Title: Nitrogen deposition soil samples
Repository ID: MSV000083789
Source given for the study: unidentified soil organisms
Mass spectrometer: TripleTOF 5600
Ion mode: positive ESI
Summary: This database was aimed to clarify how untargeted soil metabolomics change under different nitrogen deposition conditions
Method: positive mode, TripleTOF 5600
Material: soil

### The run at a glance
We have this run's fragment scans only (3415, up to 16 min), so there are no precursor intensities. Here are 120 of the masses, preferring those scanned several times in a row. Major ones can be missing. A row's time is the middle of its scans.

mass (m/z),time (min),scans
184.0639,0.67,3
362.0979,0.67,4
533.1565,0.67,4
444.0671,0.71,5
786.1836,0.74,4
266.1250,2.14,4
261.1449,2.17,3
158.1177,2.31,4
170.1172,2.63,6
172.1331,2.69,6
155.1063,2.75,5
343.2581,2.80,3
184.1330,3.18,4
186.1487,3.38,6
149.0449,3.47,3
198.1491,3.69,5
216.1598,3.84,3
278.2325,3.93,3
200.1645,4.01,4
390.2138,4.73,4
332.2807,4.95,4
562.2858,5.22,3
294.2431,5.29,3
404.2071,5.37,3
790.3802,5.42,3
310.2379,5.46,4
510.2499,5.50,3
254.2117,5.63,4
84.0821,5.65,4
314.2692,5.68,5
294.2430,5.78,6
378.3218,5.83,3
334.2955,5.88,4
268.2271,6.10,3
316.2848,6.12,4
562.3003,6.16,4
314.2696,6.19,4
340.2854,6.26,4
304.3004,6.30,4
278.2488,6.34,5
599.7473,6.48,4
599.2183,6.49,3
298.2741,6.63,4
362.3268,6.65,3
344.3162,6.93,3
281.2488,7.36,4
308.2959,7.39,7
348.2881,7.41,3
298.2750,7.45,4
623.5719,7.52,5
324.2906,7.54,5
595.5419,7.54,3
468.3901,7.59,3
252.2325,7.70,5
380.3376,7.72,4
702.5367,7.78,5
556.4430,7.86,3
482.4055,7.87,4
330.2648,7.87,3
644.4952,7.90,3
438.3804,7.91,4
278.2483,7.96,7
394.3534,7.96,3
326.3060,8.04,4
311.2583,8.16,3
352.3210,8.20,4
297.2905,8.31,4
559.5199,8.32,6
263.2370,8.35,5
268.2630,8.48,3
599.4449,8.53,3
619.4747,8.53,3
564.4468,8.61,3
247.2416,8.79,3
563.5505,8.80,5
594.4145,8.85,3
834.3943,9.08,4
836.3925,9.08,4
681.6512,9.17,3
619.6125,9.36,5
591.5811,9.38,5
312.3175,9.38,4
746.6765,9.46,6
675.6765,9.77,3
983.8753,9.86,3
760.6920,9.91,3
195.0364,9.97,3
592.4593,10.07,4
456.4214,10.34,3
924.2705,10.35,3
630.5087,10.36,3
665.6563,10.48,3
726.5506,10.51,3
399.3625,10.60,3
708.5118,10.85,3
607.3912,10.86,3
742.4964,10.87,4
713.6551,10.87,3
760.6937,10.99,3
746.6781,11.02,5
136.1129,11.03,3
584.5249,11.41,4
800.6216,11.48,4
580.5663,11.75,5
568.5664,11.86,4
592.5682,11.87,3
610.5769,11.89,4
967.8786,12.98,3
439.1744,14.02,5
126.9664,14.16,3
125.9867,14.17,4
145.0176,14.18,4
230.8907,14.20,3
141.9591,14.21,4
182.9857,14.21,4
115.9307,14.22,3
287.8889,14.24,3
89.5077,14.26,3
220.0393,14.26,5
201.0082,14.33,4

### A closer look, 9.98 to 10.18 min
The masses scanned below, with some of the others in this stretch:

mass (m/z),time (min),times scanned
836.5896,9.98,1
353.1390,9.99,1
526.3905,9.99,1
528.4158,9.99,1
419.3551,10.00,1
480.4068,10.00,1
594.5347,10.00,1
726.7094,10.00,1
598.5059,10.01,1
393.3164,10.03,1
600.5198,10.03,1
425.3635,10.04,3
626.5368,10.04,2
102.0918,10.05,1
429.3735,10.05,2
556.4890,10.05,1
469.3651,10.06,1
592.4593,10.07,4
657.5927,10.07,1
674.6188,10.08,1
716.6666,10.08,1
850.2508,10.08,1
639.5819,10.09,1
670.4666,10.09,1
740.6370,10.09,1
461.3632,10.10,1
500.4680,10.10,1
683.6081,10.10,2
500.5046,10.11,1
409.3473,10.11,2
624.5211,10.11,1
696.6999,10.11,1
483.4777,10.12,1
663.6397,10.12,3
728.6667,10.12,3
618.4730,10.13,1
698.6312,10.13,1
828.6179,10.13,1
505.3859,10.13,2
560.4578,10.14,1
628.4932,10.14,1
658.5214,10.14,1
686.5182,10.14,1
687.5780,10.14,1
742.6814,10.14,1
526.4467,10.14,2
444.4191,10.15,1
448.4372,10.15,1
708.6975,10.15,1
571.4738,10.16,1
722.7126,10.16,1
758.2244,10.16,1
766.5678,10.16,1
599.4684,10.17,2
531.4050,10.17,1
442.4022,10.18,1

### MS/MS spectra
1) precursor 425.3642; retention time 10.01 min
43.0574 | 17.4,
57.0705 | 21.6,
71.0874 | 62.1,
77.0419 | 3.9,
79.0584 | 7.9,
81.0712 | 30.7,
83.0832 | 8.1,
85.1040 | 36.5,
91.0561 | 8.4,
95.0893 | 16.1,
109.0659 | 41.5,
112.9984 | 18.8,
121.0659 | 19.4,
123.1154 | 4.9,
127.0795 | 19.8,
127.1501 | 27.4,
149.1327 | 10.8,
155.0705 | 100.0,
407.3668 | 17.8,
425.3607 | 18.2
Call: C26H49O4+; most likely C26H48O4 as [M+H]+. No structure assigned. A better scan would help confirm this.
Peaks:
- 425.3607 C26H49O4+ (precursor)
- 155.0705 C8H11O3+
- 149.1327 C11H17+
- 121.0659 C8H9O+
- 109.0659 C7H9O+
- 81.0712 C6H9+
- 57.0705 C4H9+
Chance of each structure for C26H48O4 [M+H]+:
- 0.36 DINCH, CC(C)CCCCCCOC(=O)C1CCCCC1C(=O)OCCCCCCC(C)C
- 0.09 CC(C)CCCCCCCCCCCCCCCOC(=O)C1CCCCC1C(=O)O
- 0.55 none of these

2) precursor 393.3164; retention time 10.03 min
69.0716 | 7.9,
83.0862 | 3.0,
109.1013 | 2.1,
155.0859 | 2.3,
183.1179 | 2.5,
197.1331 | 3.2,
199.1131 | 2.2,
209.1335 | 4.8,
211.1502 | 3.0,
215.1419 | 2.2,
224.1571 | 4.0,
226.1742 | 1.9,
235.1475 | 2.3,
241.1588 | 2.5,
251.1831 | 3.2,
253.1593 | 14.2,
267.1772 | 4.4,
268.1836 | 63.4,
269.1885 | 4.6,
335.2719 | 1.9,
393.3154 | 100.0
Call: Tentatively Ergosta-4,6,8(14),22-tetraen-3-one, CC(C)C(C)C=CC(C)C1CCC2=C3C=CC4=CC(=O)CCC4(C)C3CCC21C (C28H40O, [M+H]+).
Peaks:
- 393.3154 C28H41O+ (precursor)
- 267.1772 C19H23O+
- 253.1593 C18H21O+
- 211.1502 C16H19+
- 209.1335 C16H17+
- 197.1331 C15H17+
- 83.0862 C6H11+
Chance of each structure for C28H40O [M+H]+:
- 0.66 Ergosta-4,6,8(14),22-tetraen-3-one, CC(C)C(C)C=CC(C)C1CCC2=C3C=CC4=CC(=O)CCC4(C)C3CCC21C
- 0.34 none of these

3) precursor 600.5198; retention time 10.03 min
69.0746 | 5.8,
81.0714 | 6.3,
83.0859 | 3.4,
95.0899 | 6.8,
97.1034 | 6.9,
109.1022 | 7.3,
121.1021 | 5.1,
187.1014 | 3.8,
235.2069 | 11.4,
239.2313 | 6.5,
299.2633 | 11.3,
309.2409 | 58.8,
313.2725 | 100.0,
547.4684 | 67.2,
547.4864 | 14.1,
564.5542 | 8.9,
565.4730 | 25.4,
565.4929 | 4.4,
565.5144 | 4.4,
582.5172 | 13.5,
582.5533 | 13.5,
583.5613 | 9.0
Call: Best ion formula, uncertain: C35H70NO6+.
Peaks:
- 313.2725 C19H37O3+
- 309.2409 C19H33O3+
- 235.2069 C16H27O+
- 121.1021 C9H13+
- 109.1022 C8H13+
- 81.0714 C6H9+

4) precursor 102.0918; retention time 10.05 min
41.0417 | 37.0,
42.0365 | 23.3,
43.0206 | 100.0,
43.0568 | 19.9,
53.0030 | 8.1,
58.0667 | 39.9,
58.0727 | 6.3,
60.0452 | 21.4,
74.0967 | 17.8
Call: The ion is C5H12NO+. Some main peaks are unassigned, so the spectrum may be mixed.

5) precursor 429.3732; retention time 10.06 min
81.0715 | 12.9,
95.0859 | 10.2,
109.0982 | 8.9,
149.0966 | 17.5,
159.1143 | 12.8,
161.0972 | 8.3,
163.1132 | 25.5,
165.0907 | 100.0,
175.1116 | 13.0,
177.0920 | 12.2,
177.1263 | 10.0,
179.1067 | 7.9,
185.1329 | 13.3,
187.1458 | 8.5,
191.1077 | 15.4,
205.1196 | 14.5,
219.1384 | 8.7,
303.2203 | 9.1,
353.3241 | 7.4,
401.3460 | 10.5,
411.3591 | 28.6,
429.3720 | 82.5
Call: C29H49O2+; most likely C29H48O2 as [M+H]+. No structure assigned.
Peaks:
- 429.3720 C29H49O2+ (precursor)
- 401.3460 C27H45O2+ (C2H4 lost)
- 353.3241 C26H41+ (C3H8O2 lost)
- 219.1384 C14H19O2+
- 191.1077 C12H15O2+
- 185.1329 C14H17+
- 179.1067 C11H15O2+
- 177.1263 C12H17O+
- 177.0920 C11H13O2+
- 175.1116 C12H15O+
- 165.0907 C10H13O2+
- 163.1132 C11H15O+
- 161.0972 C11H13O+
- 149.0966 C10H13O+
- 95.0859 C7H11+
- 81.0715 C6H9+
Chance of each structure for C29H48O2 [M+H]+:
- 0.14 Cc1c(C)c2c(c(C)c1O)C=CC(C)(CCCC(C)CCCC(C)CCCC(C)C)O2
- 0.08 CCC(CCC(C)C1CCC2C3C(=O)C=C4CC(O)CCC4(C)C3CCC12C)C(C)C
- 0.04 Stigmastane-3,6-dione, CCC(CCC(C)C1CCC2C3CC(=O)C4CC(=O)CCC4(C)C3CCC12C)C(C)C
- 0.74 none of these

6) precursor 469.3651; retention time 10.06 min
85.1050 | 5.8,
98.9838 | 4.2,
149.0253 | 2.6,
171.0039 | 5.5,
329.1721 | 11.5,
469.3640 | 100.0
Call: Best ion formula, uncertain: C29H50NaO3+. Another ion of the same compound would help confirm this.

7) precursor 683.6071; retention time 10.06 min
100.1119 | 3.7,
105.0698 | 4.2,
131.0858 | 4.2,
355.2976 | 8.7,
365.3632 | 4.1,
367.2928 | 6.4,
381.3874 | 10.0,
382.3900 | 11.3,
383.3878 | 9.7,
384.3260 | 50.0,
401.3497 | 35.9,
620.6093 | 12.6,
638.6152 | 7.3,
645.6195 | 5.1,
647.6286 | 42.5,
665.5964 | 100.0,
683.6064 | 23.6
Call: Losses from the precursor: H2O to 665.5964, HCl to 647.6286. No confident formula. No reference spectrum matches.

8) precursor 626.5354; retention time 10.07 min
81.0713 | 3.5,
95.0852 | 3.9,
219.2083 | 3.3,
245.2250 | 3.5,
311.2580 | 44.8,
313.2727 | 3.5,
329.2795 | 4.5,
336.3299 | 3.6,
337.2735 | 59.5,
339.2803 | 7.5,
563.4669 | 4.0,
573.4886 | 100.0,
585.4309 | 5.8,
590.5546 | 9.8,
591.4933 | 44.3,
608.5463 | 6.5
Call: C37H72NO6+; most likely C37H68O6 as [M+NH4]+. No structure assigned. Likely class: Glycerolipids.
Peaks:
- 573.4886 C37H65O4+ (2 H2O + NH3 lost)
- 337.2735 C21H37O3+
- 311.2580 C19H35O3+
Chance of each structure for C37H68O6 [M+NH4]+:
- 0.06 CCCCCCC(O)CC=CCCCCCCCC(=O)OCOC(=O)CCCCCCCC=CCC(O)CCCCCC
- 0.94 none of these

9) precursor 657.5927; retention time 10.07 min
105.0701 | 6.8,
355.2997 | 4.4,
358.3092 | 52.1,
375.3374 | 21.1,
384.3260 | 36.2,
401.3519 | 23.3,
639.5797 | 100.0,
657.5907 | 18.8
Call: C42H77N2O3+; most likely C42H76N2O3 as [M+H]+. No structure assigned. Likely class: Fatty Acyls.
Peaks:
- 657.5907 C42H77N2O3+ (precursor)
- 639.5797 C42H75N2O2+ (H2O lost)
- 401.3519 C26H45N2O+
- 384.3260 C26H42NO+
- 375.3374 C24H43N2O+
- 358.3092 C24H40NO+
- 105.0701 C8H9+

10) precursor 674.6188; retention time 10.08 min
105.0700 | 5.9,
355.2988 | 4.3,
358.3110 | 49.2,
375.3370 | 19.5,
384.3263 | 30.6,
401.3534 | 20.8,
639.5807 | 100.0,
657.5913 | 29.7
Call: Elutes with scan 9, and the two masses fit one molecule, C42H76N2O3, as [M+H]+ there and [M+NH4]+ here. The ion is then C42H80N3O3+.
Peaks:
- 657.5913 C42H77N2O3+ (NH3 lost)
- 639.5807 C42H75N2O2+ (H2O + NH3 lost)
- 401.3534 C26H45N2O+
- 384.3263 C21H42N3O3+
- 375.3370 C24H43N2O+
- 358.3110 C24H40NO+
- 105.0700 C8H9+

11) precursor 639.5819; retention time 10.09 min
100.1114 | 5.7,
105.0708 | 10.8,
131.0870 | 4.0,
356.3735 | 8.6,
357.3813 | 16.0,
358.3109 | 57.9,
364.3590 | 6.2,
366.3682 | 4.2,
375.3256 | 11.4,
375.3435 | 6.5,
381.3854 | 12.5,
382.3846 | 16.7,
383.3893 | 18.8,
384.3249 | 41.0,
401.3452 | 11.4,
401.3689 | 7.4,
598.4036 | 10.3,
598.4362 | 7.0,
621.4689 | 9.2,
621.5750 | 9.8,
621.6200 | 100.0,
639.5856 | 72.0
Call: Small ions: 105.0708 C8H9+, 100.1114 C6H14N+. No confident formula. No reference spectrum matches.

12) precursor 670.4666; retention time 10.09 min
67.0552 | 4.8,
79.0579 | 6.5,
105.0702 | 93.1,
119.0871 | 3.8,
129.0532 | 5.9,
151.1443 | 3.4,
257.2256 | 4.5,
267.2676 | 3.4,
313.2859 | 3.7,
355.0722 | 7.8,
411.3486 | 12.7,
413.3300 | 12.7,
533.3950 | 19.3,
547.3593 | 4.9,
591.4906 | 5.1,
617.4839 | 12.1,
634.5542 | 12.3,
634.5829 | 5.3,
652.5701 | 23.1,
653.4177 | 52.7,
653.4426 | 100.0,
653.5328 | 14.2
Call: Tentatively CCCCCCCCCCCCCCCCCC(=O)OCC(O)C1OC(c2ccc(C)cc2)OC2COC(c3ccc(C)cc3)OC21 or a related isomer (C40H60O7, [M+NH4]+). A better scan would help confirm this.
Peaks:
- 653.4426 C40H61O7+ (NH3 lost)
- 547.3593 C32H51O7+
- 411.3486 C25H47O4+
- 257.2256 C19H29+
- 105.0702 C8H9+
- 67.0552 C5H7+

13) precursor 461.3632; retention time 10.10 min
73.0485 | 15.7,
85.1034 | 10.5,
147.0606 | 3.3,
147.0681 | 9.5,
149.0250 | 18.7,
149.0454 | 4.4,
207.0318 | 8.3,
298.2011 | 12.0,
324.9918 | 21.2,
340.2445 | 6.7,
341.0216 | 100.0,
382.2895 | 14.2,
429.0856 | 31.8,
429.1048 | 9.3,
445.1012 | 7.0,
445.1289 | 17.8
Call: Likely siloxane background ion.

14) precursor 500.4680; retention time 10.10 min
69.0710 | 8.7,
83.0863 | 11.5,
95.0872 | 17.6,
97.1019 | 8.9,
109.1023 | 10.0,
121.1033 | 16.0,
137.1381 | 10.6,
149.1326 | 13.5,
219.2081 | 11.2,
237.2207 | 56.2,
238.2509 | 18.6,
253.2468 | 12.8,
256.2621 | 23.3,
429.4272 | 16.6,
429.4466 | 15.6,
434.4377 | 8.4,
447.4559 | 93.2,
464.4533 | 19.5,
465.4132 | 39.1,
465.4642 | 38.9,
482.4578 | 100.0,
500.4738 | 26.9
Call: Best ion formula, uncertain: C30H62NO4+. A better scan would help confirm this.

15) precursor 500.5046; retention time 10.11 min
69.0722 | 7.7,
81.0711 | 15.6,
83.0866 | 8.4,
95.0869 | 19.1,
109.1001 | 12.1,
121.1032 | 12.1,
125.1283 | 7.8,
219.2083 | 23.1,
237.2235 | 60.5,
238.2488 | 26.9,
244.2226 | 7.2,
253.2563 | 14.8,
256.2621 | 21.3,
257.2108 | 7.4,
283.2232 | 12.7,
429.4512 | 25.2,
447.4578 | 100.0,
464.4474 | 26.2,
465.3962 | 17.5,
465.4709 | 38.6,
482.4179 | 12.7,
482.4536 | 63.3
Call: Best ion formula, uncertain: C31H66NO3+. Another ion of the same compound would help confirm this.
Peaks:
- 465.4709 C31H61O2+ (H2O + NH3 lost)
- 447.4578 C31H59O+ (2 H2O + NH3 lost)
- 257.2108 C15H29O3+
- 256.2621 C16H34NO+
- 237.2235 C16H29O+
- 109.1001 C8H13+
- 95.0869 C7H11+
- 83.0866 C6H11+
- 81.0711 C6H9+

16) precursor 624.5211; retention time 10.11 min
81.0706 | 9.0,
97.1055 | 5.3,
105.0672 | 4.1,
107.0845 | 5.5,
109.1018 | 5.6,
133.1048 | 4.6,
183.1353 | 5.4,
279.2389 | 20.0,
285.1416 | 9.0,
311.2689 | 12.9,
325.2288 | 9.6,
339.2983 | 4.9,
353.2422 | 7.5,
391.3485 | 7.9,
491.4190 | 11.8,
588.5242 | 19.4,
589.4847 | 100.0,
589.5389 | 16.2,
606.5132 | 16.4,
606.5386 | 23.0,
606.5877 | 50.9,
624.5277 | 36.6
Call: Best ion formula, uncertain: C37H70NO6+.

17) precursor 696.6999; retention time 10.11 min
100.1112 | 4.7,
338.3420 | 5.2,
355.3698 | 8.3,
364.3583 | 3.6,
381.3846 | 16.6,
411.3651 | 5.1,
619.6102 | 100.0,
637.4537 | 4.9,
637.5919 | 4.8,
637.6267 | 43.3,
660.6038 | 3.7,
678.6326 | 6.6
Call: Likely inorganic or metal-containing ion.

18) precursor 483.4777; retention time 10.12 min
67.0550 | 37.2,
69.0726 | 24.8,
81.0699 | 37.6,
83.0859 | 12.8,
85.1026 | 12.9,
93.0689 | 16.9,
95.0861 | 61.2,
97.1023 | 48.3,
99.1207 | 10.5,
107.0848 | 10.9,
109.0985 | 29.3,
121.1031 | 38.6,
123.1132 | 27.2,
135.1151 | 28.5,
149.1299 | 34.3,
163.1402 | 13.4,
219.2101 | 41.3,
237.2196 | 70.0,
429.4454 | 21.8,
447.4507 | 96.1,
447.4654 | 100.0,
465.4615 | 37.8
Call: Best ion formula, uncertain: C31H63O3+. A better scan would help confirm this.

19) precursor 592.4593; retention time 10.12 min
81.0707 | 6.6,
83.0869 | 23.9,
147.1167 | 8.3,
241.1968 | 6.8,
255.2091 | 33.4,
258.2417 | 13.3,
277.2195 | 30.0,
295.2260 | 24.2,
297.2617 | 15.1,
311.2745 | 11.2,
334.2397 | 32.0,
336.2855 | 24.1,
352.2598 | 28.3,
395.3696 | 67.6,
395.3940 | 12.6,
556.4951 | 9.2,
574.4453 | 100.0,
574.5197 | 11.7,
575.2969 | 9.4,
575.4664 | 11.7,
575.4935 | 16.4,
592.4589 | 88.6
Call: Best ion formula, uncertain: C35H62NO6+. A better scan would help confirm this.
Peaks:
- 592.4589 C35H62NO6+ (precursor)
- 574.4453 C35H60NO5+ (H2O lost)
- 395.3696 C29H47+
- 334.2397 C20H32NO3+
- 311.2745 C23H35+
- 295.2260 C18H31O3+
- 277.2195 C18H29O2+
- 258.2417 C15H32NO2+
- 255.2091 C19H27+
- 241.1968 C18H25+
- 147.1167 C11H15+
- 83.0869 C6H11+
- 81.0707 C6H9+

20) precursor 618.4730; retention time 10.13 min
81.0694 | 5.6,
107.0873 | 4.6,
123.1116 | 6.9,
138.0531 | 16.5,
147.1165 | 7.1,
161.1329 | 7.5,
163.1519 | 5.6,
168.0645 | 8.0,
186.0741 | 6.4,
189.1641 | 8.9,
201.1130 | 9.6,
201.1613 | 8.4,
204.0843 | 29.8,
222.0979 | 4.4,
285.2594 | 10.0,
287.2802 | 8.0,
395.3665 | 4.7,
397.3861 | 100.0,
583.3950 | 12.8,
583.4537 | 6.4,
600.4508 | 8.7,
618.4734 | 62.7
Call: Best ion formula, uncertain: C37H64NO6+.
Peaks:
- 618.4734 C37H64NO6+ (precursor)
- 397.3861 C29H49+
- 395.3665 C29H47+
- 285.2594 C21H33+
- 222.0979 C8H16NO6+
- 201.1130 C10H17O4+
- 189.1641 C14H21+
- 168.0645 C8H10NO3+
- 161.1329 C12H17+
- 147.1165 C11H15+
- 107.0873 C8H11+
- 81.0694 C6H9+

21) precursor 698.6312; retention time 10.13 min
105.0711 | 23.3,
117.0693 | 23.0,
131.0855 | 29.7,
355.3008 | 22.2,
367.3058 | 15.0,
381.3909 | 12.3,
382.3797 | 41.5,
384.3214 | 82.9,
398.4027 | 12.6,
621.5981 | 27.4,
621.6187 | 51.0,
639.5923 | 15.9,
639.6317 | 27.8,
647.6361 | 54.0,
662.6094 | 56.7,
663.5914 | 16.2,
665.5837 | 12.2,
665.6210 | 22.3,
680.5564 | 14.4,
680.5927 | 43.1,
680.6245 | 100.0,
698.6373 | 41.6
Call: Best ion formula, uncertain: C42H84NO6+.
Peaks:
- 698.6373 C42H84NO6+ (precursor)
- 680.6245 C42H82NO5+ (H2O lost)
- 663.5914 C42H79O5+ (H2O + NH3 lost)
- 662.6094 C42H80NO4+ (2 H2O lost)
- 639.6317 C41H83O4+ (CHNO2 lost)
- 639.5923 C40H79O5+ (C2H5NO lost)
- 621.6187 C41H81O3+ (CH3NO3 lost)
- 398.4027 C25H52NO2+
- 355.3008 C25H39O+
- 131.0855 C10H11+
- 117.0693 C9H9+
- 105.0711 C8H9+

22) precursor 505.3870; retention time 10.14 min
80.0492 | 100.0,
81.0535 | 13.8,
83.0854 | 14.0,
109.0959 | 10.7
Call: Best ion formula, uncertain: C29H54NaO5+. Another ion of the same compound would help confirm this.

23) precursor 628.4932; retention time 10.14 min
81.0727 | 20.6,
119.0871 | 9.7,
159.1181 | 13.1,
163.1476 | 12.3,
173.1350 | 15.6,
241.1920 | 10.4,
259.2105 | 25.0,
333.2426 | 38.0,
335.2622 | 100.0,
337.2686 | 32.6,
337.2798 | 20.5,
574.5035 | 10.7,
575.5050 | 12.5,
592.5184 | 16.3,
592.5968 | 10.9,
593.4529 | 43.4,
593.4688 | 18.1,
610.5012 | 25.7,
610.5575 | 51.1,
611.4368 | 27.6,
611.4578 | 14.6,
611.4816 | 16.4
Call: Best ion formula, uncertain: C39H66NO5+.

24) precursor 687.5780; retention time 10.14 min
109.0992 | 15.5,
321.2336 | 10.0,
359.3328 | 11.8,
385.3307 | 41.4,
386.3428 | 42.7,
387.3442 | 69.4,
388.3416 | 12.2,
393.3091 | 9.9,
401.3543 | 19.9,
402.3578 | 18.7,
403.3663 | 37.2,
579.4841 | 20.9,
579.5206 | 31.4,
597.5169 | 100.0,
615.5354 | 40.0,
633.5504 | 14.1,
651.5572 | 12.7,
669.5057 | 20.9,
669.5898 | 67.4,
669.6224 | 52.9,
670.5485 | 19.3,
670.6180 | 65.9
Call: Losses from the precursor: NH3 to 670.5485, 2 H2O to 651.5572, 3 H2O to 633.5504. No confident formula. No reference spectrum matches.

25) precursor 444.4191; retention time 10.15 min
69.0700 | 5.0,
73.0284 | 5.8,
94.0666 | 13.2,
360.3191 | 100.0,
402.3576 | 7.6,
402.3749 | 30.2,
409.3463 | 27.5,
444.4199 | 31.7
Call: C30H54NO+; most likely C30H53NO as [M+H]+. No structure assigned. Some main peaks are unassigned, so the spectrum may be mixed.

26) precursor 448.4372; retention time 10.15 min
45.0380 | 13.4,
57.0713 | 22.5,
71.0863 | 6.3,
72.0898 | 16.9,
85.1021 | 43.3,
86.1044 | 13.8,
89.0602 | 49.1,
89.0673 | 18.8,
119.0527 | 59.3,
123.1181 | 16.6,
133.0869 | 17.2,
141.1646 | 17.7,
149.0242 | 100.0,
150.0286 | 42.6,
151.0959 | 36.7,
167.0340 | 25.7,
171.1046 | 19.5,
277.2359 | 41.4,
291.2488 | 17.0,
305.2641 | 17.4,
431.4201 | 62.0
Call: Best ion formula, uncertain: C26H58NO4+. A better scan would help confirm this.

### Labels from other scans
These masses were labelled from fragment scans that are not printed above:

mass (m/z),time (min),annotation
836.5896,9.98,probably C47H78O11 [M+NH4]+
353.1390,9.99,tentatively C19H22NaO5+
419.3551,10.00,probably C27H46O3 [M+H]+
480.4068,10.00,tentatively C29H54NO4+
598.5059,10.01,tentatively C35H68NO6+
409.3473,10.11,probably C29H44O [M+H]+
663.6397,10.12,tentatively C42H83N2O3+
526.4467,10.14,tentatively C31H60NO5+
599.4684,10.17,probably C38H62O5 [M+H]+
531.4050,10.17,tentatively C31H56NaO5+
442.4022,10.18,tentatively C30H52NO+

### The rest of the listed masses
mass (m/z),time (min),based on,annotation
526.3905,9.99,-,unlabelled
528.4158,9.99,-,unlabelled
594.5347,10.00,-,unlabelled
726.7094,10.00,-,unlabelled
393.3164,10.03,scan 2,"tentatively Ergosta-4,6,8(14),22-tetraen-3-one, C28H40O [M+H]+"
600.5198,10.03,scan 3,tentatively C35H70NO6+
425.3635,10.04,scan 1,probably C26H48O4 [M+H]+
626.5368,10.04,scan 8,probably C37H68O6 [M+NH4]+
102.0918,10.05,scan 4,probably C5H12NO+ (the spectrum may be mixed)
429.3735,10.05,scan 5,probably C29H48O2 [M+H]+
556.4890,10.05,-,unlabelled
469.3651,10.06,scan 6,tentatively C29H50NaO3+
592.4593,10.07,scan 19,tentatively C35H62NO6+
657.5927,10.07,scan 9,probably C42H76N2O3 [M+H]+
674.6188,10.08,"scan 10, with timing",probably [M+NH4]+ of the molecule that gives 657.5927 (C42H76N2O3)
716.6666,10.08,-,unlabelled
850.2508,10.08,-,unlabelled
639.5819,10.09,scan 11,unlabelled
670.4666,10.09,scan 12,"tentatively CCCCCCCCCCCCCCCCCC(=O)OCC(O)C1OC(c2ccc(C)cc2)OC2COC(c3ccc(C)cc3)OC21 or an isomer, C40H60O7 [M+NH4]+, usually a lab contaminant"
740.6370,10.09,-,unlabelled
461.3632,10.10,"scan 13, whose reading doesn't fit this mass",unlabelled
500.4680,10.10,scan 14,tentatively C30H62NO4+
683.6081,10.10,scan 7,unlabelled
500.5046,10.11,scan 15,tentatively C31H66NO3+
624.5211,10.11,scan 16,tentatively C37H70NO6+
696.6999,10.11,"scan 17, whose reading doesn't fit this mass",unlabelled
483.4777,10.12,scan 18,tentatively C31H63O3+
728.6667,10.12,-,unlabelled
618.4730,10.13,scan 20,tentatively C37H64NO6+
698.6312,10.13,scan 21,tentatively C42H84NO6+
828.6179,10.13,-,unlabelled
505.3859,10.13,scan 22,tentatively C29H54NaO5+
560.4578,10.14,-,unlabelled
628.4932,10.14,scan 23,tentatively C39H66NO5+
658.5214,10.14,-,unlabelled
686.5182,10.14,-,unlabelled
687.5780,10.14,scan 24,unlabelled
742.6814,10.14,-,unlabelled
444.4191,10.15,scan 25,probably C30H53NO [M+H]+ (the spectrum may be mixed)
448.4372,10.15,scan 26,tentatively C26H58NO4+
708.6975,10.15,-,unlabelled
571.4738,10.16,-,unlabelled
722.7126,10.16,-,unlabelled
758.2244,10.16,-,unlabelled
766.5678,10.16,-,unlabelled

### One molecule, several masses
- At 10.07 min, 2 masses probably come from one molecule, C42H76N2O3: 657.5927 [M+H]+ and 674.6188 [M+NH4]+.